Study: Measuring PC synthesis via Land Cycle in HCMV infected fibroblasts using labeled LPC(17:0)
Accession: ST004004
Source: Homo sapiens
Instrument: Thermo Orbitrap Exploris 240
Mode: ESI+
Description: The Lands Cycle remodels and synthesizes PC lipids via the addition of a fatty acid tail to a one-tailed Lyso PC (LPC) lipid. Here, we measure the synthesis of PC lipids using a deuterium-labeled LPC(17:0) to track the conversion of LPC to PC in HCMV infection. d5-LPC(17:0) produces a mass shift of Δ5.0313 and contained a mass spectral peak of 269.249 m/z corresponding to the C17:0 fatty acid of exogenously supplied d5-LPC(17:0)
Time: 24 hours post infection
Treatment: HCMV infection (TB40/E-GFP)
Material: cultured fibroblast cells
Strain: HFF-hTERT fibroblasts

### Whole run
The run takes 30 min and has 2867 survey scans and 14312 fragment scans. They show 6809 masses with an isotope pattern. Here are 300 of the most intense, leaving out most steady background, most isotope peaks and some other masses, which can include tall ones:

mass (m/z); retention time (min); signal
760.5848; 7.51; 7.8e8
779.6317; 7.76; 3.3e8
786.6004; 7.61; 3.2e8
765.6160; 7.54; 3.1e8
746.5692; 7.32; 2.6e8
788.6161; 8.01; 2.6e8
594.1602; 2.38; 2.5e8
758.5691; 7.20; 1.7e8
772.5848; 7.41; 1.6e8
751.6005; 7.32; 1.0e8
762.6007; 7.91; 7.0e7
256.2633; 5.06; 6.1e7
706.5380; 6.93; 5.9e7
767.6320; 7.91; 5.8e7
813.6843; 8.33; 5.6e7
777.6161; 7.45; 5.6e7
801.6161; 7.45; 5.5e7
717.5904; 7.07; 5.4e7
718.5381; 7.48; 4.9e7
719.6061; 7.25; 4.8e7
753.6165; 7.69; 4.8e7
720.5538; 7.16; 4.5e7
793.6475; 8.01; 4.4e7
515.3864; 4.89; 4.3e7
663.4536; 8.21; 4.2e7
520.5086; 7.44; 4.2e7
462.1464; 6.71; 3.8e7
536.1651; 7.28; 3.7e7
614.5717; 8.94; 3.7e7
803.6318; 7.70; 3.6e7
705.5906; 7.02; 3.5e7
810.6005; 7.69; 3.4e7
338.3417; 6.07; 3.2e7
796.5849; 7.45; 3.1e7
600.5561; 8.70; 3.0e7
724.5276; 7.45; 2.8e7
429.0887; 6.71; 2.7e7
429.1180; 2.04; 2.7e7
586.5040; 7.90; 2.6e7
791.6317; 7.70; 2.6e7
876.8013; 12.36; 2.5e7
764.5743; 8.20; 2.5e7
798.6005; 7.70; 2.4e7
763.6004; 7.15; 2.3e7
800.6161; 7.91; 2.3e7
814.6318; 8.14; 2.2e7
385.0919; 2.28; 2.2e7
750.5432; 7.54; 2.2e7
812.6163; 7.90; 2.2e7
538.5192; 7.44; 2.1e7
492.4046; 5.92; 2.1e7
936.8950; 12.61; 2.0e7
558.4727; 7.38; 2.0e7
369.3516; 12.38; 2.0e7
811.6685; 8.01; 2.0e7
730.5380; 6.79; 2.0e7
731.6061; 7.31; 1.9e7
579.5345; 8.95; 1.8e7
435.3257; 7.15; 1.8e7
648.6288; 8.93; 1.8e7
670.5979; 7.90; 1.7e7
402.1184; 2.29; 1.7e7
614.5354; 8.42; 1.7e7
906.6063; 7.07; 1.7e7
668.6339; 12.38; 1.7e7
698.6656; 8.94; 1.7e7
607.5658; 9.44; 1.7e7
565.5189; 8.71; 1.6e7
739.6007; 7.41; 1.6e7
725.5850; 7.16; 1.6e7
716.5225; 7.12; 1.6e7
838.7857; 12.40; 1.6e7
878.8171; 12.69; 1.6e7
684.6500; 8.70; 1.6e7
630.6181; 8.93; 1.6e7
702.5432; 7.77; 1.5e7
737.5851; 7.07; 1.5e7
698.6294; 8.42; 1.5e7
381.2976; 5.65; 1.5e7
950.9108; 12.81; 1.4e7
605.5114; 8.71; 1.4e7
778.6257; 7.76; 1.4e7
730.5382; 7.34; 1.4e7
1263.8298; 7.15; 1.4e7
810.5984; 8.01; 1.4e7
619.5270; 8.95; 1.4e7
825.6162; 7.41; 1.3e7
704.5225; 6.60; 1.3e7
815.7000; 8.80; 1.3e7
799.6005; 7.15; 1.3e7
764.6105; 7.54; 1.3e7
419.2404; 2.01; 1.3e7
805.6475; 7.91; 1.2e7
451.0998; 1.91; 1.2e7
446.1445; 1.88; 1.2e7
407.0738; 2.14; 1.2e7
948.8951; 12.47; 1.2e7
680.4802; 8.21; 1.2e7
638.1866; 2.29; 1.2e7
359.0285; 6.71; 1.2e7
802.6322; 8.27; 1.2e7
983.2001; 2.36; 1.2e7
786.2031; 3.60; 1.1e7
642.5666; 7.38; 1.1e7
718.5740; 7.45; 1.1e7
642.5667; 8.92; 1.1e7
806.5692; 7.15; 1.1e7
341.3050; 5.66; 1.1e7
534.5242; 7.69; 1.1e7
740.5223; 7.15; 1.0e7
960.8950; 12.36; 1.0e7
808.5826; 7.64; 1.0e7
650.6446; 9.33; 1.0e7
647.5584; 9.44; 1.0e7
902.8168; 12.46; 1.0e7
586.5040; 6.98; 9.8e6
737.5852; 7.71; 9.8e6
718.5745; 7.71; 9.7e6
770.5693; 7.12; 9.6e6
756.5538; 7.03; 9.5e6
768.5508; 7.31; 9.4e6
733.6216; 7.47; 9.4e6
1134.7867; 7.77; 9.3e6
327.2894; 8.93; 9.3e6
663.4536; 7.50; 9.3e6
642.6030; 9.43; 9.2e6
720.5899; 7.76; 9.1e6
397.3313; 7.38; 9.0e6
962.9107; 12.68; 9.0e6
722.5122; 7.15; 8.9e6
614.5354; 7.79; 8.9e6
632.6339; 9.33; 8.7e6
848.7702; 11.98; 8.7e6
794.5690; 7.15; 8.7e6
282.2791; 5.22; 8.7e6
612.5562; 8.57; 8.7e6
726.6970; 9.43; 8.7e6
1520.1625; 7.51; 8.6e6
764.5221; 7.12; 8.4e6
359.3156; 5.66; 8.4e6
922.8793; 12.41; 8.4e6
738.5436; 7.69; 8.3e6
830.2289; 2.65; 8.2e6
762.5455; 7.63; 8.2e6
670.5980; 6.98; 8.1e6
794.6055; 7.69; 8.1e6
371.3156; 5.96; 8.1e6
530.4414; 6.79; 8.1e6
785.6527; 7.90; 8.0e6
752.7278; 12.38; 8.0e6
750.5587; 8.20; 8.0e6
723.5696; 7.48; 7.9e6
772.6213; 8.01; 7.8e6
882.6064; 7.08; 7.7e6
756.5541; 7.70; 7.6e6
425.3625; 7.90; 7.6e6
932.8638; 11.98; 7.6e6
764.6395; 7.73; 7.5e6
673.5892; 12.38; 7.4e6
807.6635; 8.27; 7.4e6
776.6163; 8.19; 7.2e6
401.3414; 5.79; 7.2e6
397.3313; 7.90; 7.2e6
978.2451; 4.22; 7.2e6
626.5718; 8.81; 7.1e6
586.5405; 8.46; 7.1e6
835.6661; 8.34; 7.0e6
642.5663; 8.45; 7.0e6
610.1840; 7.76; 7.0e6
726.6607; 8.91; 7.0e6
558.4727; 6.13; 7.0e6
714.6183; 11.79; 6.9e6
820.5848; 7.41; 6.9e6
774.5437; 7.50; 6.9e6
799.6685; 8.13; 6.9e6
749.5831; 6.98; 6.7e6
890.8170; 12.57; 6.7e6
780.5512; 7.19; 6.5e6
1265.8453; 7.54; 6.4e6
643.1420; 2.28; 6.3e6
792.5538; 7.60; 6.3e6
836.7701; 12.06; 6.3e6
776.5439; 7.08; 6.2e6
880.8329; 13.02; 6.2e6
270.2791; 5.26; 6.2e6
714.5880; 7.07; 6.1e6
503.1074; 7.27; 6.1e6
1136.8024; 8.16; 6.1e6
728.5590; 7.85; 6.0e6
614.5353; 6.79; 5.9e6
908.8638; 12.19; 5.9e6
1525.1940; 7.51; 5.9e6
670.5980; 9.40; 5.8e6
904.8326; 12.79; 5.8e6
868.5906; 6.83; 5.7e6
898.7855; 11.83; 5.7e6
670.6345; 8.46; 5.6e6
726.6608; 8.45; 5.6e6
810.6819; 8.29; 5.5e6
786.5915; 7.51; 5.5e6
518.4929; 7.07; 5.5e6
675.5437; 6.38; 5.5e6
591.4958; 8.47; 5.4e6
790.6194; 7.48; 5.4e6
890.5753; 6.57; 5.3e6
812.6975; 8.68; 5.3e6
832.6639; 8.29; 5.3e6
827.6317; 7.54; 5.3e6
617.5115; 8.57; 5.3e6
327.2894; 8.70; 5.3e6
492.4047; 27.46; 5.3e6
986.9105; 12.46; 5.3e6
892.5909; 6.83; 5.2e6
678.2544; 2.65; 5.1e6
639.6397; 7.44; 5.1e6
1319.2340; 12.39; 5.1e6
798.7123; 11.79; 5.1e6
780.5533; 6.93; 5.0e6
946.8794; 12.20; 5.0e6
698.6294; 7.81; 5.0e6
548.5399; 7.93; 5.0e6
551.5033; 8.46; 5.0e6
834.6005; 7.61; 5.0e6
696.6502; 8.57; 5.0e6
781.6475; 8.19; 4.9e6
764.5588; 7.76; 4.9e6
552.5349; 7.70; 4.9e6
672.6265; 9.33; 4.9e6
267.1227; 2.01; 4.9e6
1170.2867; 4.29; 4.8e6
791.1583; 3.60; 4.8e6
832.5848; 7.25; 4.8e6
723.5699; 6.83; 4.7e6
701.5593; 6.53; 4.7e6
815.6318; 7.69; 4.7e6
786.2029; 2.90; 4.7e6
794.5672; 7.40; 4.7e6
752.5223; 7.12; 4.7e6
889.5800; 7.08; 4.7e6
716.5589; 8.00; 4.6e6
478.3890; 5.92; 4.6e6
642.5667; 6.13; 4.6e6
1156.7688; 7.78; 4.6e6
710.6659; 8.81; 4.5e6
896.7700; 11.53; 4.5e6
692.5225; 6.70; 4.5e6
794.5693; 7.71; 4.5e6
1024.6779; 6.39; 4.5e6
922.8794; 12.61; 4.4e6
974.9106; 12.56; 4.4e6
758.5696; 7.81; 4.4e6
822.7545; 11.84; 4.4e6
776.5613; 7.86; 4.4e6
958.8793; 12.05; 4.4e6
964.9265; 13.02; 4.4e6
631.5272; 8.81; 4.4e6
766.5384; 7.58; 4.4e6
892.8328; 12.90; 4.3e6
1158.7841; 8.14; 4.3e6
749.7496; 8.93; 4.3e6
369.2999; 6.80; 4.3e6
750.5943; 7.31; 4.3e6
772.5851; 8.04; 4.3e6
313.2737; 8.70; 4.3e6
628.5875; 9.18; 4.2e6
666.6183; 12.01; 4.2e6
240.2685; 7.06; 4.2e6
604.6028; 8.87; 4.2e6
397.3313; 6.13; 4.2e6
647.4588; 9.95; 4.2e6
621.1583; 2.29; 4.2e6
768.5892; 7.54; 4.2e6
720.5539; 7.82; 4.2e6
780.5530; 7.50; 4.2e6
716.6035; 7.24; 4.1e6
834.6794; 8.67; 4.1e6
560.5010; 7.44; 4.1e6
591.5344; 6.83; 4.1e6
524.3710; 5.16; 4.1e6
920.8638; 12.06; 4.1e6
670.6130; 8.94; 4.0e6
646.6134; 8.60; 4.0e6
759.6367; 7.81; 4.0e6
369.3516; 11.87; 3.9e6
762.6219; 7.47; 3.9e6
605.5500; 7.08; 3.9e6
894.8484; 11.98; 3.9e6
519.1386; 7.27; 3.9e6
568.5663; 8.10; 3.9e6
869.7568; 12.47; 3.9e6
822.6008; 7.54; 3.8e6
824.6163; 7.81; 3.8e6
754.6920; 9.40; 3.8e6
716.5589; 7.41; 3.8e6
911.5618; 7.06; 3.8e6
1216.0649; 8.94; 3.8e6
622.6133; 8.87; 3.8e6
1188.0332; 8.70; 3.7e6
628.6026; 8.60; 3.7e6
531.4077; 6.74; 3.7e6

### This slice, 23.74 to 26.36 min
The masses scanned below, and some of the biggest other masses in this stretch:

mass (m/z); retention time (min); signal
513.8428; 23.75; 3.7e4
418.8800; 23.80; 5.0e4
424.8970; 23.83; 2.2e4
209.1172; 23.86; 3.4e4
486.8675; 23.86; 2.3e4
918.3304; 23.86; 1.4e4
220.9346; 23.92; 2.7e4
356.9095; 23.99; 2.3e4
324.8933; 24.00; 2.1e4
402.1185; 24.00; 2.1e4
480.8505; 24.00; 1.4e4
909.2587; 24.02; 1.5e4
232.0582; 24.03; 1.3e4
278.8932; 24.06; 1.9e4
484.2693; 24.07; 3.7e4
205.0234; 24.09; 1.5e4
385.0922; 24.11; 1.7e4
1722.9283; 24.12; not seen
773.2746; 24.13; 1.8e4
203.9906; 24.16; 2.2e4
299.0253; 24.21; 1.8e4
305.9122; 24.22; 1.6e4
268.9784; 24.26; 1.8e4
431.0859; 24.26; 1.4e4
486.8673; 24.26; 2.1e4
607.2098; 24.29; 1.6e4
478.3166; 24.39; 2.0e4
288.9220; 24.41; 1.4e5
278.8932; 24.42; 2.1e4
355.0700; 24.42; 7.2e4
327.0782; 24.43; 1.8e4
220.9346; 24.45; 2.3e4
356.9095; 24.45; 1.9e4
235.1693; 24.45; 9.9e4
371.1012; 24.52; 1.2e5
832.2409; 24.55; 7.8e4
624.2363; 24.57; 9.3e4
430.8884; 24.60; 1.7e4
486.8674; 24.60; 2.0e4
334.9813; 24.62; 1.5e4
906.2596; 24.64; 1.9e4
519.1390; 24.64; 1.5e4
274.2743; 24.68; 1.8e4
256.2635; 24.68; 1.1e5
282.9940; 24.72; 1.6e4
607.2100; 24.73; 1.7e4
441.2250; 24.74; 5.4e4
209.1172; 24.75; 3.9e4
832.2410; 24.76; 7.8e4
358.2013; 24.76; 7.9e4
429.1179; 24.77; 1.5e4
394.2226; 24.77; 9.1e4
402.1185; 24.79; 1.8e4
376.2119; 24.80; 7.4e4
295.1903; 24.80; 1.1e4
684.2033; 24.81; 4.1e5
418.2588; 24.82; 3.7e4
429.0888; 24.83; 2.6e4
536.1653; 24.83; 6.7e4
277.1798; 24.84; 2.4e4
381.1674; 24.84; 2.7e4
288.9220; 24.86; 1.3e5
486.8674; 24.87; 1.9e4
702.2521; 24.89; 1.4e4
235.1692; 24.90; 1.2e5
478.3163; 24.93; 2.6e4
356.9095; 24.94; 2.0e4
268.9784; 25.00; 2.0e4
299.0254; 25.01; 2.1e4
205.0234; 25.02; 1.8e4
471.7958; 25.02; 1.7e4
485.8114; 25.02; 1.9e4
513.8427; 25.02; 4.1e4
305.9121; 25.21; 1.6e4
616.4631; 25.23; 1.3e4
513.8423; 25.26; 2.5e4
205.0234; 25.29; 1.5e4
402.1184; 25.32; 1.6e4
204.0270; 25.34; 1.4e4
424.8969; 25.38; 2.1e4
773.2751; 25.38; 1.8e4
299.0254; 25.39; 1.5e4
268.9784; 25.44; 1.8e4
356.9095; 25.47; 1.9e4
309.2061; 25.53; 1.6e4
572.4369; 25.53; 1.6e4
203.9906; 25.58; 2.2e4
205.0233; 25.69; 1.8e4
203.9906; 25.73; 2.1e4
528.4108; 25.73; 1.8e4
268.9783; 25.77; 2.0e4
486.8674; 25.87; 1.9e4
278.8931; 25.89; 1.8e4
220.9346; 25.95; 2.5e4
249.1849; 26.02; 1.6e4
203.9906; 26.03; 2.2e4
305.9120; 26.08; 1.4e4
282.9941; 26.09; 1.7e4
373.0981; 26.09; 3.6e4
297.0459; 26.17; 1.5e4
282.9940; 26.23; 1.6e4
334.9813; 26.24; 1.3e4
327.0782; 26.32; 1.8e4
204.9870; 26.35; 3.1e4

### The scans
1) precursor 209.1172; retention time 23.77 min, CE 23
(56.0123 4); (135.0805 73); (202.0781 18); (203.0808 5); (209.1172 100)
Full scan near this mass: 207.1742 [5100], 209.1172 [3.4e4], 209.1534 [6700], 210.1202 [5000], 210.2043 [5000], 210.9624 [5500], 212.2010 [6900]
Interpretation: Composition C12H17O3+; not identified further. Confidence 0.98.
Fragment ions: 209.1172 precursor | 135.0805 C9H11O+ loss of C3H6O2

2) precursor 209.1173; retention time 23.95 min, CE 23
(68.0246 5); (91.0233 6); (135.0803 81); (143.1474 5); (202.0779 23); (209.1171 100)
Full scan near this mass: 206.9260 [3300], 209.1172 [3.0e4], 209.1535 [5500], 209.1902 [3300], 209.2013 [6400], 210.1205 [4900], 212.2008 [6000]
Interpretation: Composition C12H17O3+; not identified further. Confidence 0.94.
Fragment ions: 209.1171 precursor | 135.0803 C9H11O+ loss of C3H6O2

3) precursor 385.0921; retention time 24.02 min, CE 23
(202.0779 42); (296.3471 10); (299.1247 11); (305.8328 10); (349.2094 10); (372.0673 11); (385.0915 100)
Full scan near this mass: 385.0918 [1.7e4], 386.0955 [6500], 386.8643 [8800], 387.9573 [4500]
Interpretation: Candidate ion formulas, none certain: C20H17O8+ 0.14. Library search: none.

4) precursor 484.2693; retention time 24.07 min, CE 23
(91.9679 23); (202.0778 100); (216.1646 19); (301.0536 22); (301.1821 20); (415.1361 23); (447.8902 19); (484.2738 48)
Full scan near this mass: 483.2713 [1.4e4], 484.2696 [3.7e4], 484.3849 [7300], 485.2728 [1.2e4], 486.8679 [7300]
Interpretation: Candidate ion formulas, none certain: C28H38NO6+ 0.12. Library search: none.

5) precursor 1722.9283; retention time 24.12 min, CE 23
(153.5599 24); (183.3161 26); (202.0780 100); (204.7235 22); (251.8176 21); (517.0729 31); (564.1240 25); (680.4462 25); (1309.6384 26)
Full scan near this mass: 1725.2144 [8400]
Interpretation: Ion formula probably C85H136N13O18S3+. Confidence 0.88.

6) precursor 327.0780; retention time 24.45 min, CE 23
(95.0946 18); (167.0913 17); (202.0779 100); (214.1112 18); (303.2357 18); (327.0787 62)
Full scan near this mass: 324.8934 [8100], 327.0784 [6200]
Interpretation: Candidate ion formulas, none certain: C18H16O4P+ 0.19. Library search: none.

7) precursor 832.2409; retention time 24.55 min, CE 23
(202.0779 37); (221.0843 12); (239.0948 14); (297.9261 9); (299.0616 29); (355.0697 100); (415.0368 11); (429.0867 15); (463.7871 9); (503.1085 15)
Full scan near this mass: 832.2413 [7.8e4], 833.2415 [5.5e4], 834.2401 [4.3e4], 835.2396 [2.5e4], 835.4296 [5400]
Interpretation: Reads as siloxane background ion. Confidence 0.95.

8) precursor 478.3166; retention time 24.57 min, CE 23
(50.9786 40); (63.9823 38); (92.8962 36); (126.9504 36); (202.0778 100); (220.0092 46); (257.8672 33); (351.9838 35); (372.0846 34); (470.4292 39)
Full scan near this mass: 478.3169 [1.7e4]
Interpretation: Ion formula probably C27H44NO6+. A better scan would help confirm this. Much of the strong signal is not assigned to this ion.

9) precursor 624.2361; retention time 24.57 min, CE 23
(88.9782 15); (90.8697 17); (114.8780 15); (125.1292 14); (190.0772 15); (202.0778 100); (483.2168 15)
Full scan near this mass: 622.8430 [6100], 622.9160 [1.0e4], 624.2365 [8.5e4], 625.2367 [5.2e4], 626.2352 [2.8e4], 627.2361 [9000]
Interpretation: Mass differences fit C2H8NO4P to 483.2168. Candidate ion formulas, none certain: C33H39NO9P+ 0.24. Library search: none.

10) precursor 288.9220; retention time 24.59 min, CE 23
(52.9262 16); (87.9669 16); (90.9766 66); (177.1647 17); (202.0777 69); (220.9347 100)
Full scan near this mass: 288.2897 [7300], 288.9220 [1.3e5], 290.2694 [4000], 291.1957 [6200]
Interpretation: Reads as inorganic or metal-containing ion. A better scan would help confirm this. Confidence 0.78.

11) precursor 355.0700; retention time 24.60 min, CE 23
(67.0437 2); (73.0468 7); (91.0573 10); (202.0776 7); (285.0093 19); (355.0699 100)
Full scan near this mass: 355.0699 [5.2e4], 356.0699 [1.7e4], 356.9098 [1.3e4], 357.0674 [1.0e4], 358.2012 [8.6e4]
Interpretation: Reads as siloxane background ion. Confidence 0.95.

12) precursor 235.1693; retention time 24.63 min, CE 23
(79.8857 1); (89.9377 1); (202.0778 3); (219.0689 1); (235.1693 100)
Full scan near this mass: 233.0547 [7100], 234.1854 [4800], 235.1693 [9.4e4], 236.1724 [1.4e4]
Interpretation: Ion formula probably C15H23O2+. A better scan would help confirm this.

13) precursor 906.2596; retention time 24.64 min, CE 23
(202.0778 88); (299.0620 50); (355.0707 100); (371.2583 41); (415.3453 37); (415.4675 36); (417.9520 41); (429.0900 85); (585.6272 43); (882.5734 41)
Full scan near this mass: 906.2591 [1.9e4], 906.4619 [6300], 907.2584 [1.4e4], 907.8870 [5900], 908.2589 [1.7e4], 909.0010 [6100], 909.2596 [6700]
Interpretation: Reads as siloxane background ion. A better scan would help confirm this. Confidence 0.93.

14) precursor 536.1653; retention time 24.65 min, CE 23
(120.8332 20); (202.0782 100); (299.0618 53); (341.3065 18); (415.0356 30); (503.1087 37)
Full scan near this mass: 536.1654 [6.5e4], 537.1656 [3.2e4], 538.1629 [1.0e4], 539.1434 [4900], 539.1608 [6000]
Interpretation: Reads as siloxane background ion. Confidence 0.95.

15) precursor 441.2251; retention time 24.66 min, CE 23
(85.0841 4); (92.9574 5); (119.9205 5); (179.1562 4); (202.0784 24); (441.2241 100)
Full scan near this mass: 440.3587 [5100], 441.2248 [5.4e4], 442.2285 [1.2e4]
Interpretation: Ion formula probably C24H34NaO6+. This ion alone may not settle the call. Confidence 0.74.

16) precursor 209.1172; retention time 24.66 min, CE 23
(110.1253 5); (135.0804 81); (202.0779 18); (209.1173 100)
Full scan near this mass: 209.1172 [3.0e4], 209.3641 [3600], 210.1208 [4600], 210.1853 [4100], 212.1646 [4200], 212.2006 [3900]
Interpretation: Composition C12H17O3+; not identified further. Confidence 0.99.
Fragment ions: 209.1173 precursor | 135.0804 C9H11O+ loss of C3H6O2

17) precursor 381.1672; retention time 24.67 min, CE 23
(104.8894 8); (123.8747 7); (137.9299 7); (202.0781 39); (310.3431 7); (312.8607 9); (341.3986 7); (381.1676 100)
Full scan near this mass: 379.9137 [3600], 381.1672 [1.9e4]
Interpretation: Ion formula probably C21H26NaO5+. This ion alone may not settle the call.

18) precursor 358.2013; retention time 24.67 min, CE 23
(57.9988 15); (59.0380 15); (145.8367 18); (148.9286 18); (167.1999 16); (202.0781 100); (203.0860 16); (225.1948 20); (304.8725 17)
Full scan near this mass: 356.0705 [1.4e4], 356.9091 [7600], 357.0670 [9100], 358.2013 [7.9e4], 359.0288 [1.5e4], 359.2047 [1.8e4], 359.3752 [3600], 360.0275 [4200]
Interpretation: Ion formula probably C21H28NO4+. A better scan would help confirm this. Much of the strong signal is not assigned to this ion.

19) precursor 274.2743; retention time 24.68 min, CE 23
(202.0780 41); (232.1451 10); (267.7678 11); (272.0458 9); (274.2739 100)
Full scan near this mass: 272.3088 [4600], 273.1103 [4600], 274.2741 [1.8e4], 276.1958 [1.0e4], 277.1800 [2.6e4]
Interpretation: Ion formula probably C16H36NO2+.

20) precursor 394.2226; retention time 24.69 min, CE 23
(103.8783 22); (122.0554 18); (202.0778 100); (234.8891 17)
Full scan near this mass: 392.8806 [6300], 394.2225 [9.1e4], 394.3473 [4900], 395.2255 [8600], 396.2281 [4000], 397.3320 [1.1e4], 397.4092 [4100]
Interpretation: Ion formula probably C21H32NO6+. This ion alone may not settle the call. Confidence 0.54.

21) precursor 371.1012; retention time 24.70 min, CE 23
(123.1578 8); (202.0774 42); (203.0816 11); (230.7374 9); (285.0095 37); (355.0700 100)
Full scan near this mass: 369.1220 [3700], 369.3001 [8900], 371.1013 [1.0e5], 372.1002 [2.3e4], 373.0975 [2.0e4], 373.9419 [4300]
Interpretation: Reads as siloxane background ion. Confidence 0.95.

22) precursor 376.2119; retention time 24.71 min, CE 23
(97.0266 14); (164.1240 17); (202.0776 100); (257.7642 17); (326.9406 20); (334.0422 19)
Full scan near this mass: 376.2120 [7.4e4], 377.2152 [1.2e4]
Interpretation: Ion formula probably C21H30NO5+. A better scan would help confirm this. Confidence 0.71.

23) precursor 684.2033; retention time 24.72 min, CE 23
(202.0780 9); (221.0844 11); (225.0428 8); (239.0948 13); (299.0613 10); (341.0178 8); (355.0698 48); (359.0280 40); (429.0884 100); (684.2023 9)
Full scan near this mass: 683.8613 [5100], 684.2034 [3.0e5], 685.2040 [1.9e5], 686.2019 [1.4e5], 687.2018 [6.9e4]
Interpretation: Reads as siloxane background ion. Confidence 0.95.

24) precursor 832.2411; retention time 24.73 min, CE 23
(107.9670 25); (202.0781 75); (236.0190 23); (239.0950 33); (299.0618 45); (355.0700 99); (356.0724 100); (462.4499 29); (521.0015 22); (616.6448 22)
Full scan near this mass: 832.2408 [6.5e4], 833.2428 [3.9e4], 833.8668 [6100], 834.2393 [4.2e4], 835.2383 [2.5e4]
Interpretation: Reads as siloxane background ion. A better scan would help confirm this. Confidence 0.93.

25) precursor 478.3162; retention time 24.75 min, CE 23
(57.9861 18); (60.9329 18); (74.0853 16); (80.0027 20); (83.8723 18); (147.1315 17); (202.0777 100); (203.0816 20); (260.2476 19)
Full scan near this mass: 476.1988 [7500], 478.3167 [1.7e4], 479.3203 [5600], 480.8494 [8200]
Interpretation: Ion formula probably C27H44NO6+. A better scan would help confirm this. Much of the strong signal is not assigned to this ion.

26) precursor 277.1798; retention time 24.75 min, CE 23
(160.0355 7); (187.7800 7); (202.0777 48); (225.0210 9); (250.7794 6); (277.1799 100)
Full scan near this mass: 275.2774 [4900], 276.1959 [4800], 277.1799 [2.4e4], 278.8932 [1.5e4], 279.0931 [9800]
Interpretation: Ion formula probably C17H25O3+. A better scan would help confirm this.

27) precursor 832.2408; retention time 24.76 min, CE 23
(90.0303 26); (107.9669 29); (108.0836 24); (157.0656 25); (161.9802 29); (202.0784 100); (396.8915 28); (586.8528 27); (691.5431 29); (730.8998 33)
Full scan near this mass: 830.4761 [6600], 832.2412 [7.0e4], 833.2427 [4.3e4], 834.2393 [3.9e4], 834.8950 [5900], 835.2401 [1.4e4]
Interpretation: Reads as siloxane background ion. A better scan would help confirm this. Confidence 0.93.

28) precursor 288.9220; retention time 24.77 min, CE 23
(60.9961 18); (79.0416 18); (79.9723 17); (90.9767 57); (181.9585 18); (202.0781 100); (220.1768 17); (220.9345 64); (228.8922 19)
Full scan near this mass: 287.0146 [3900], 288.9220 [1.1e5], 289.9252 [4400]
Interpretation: Reads as inorganic or metal-containing ion. A better scan would help confirm this. Confidence 0.78.

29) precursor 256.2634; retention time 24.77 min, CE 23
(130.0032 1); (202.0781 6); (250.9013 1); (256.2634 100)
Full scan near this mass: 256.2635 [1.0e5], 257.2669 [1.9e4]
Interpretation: Ion formula probably C16H34NO+. This ion alone may not settle the call.

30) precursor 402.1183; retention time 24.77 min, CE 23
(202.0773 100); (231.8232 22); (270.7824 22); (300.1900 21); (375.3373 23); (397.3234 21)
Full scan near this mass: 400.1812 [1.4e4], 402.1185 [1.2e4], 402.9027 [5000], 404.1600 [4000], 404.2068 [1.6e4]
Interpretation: Candidate ion formulas, none certain: C20H20NO8+ 0.09. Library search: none.

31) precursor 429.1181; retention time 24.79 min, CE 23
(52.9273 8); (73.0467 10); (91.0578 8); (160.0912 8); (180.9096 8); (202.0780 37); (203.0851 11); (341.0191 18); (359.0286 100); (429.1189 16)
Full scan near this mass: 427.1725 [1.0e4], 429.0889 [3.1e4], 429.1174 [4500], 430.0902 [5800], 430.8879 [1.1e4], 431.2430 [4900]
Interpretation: Reads as siloxane background ion. Confidence 0.95. The spectrum may be mixed.

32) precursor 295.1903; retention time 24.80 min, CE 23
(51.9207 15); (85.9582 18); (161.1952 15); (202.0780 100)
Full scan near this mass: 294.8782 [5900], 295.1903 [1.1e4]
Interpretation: Ion formula probably C17H27O4+. Much of the strong signal is not assigned to this ion.

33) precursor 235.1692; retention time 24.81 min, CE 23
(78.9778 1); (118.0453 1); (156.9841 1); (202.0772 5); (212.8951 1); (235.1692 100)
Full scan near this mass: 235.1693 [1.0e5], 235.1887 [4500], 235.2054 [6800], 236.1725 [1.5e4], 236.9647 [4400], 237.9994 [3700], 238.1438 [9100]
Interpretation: Ion formula probably C15H23O2+. A better scan would help confirm this.

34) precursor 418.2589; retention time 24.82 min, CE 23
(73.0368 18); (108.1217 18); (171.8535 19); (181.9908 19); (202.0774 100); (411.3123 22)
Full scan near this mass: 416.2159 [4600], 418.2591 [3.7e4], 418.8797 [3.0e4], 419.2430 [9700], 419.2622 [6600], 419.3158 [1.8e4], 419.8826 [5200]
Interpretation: Ion formula probably C24H36NO5+. This ion alone may not settle the call. Confidence 0.70.

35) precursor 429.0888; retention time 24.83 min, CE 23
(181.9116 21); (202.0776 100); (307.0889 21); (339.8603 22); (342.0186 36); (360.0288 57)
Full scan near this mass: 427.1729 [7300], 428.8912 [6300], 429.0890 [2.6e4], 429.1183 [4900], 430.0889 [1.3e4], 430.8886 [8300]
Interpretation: Reads as siloxane background ion. A better scan would help confirm this. Confidence 0.93.

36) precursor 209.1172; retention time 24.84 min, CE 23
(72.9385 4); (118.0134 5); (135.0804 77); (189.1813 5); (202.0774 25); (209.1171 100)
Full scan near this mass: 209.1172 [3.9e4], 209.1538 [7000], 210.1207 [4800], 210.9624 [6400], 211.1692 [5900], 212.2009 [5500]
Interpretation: Composition C12H17O3+; not identified further. Confidence 0.98.
Fragment ions: 209.1171 precursor | 135.0804 C9H11O+ loss of C3H6O2

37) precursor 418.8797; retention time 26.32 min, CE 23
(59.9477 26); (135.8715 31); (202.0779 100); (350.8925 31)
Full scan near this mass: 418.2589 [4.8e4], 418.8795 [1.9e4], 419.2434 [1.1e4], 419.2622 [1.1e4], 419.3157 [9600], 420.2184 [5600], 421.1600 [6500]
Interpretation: Reads as inorganic or metal-containing ion. Confidence 0.65. The spectrum may be mixed.

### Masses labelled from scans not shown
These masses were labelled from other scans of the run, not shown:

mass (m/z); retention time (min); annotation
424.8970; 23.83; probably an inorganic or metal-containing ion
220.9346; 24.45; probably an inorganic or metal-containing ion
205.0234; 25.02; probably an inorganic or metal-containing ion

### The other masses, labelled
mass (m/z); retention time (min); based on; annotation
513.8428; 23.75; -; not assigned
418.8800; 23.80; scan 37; probably an inorganic or metal-containing ion
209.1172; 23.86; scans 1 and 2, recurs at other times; C12H17O3+ (perhaps background, or a peak's tail)
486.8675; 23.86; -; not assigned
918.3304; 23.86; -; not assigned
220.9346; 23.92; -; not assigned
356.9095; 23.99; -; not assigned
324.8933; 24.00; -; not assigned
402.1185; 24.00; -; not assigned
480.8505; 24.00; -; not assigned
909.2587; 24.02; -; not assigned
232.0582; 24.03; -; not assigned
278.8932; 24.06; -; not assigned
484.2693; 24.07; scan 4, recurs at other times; not assigned (perhaps background, or a peak's tail)
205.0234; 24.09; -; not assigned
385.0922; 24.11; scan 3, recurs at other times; not assigned (perhaps background, or a peak's tail)
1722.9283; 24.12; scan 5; tentatively C85H136N13O18S3+ (not in the survey scan, so doubtful)
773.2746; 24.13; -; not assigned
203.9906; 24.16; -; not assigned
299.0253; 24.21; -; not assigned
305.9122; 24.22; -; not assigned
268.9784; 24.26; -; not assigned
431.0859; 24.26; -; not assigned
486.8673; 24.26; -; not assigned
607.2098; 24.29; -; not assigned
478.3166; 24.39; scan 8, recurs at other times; tentatively C27H44NO6+ (the spectrum may be mixed) (perhaps background, or a peak's tail)
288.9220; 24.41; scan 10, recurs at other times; probably an inorganic or metal-containing ion (perhaps background, or a peak's tail)
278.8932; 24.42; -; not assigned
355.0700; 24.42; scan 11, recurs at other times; probably a siloxane background ion (perhaps background, or a peak's tail)
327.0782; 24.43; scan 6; not assigned
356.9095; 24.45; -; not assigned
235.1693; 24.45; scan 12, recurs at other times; tentatively C15H23O2+ (perhaps background, or a peak's tail)
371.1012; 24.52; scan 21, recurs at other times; probably a siloxane background ion (perhaps background, or a peak's tail)
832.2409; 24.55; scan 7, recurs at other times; probably a siloxane background ion (perhaps background, or a peak's tail)
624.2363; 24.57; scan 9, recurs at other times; not assigned (perhaps background, or a peak's tail)
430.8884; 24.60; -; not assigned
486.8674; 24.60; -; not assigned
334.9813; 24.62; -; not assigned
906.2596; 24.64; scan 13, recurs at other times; probably a siloxane background ion (perhaps background, or a peak's tail)
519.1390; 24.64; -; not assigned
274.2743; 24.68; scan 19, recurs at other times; tentatively C16H36NO2+ (perhaps background, or a peak's tail)
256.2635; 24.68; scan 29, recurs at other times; tentatively C16H34NO+ (perhaps background, or a peak's tail)
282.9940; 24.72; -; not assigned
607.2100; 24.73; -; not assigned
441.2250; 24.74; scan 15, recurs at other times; tentatively C24H34NaO6+ (perhaps background, or a peak's tail)
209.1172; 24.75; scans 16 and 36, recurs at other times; C12H17O3+ (perhaps background, or a peak's tail)
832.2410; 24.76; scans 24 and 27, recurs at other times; probably a siloxane background ion (perhaps background, or a peak's tail)
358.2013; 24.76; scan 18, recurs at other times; tentatively C21H28NO4+ (the spectrum may be mixed) (perhaps background, or a peak's tail)
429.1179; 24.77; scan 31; probably a siloxane background ion
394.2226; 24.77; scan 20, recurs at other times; tentatively C21H32NO6+ (perhaps background, or a peak's tail)
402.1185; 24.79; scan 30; not assigned
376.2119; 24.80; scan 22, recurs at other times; tentatively C21H30NO5+ (perhaps background, or a peak's tail)
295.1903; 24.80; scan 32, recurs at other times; tentatively C17H27O4+ (the spectrum may be mixed) (perhaps background, or a peak's tail)
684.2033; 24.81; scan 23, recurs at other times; probably a siloxane background ion (perhaps background, or a peak's tail)
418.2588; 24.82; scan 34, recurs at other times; tentatively C24H36NO5+ (perhaps background, or a peak's tail)
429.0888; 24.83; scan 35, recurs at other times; probably a siloxane background ion (perhaps background, or a peak's tail)
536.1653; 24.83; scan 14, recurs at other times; probably a siloxane background ion (perhaps background, or a peak's tail)
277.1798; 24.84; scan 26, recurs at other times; tentatively C17H25O3+ (perhaps background, or a peak's tail)
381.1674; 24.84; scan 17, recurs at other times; tentatively C21H26NaO5+ (perhaps background, or a peak's tail)
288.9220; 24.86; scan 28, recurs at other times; probably an inorganic or metal-containing ion (perhaps background, or a peak's tail)
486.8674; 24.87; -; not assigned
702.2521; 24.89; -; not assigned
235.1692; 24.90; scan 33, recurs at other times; tentatively C15H23O2+ (perhaps background, or a peak's tail)
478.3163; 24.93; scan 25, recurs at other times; tentatively C27H44NO6+ (the spectrum may be mixed) (perhaps background, or a peak's tail)
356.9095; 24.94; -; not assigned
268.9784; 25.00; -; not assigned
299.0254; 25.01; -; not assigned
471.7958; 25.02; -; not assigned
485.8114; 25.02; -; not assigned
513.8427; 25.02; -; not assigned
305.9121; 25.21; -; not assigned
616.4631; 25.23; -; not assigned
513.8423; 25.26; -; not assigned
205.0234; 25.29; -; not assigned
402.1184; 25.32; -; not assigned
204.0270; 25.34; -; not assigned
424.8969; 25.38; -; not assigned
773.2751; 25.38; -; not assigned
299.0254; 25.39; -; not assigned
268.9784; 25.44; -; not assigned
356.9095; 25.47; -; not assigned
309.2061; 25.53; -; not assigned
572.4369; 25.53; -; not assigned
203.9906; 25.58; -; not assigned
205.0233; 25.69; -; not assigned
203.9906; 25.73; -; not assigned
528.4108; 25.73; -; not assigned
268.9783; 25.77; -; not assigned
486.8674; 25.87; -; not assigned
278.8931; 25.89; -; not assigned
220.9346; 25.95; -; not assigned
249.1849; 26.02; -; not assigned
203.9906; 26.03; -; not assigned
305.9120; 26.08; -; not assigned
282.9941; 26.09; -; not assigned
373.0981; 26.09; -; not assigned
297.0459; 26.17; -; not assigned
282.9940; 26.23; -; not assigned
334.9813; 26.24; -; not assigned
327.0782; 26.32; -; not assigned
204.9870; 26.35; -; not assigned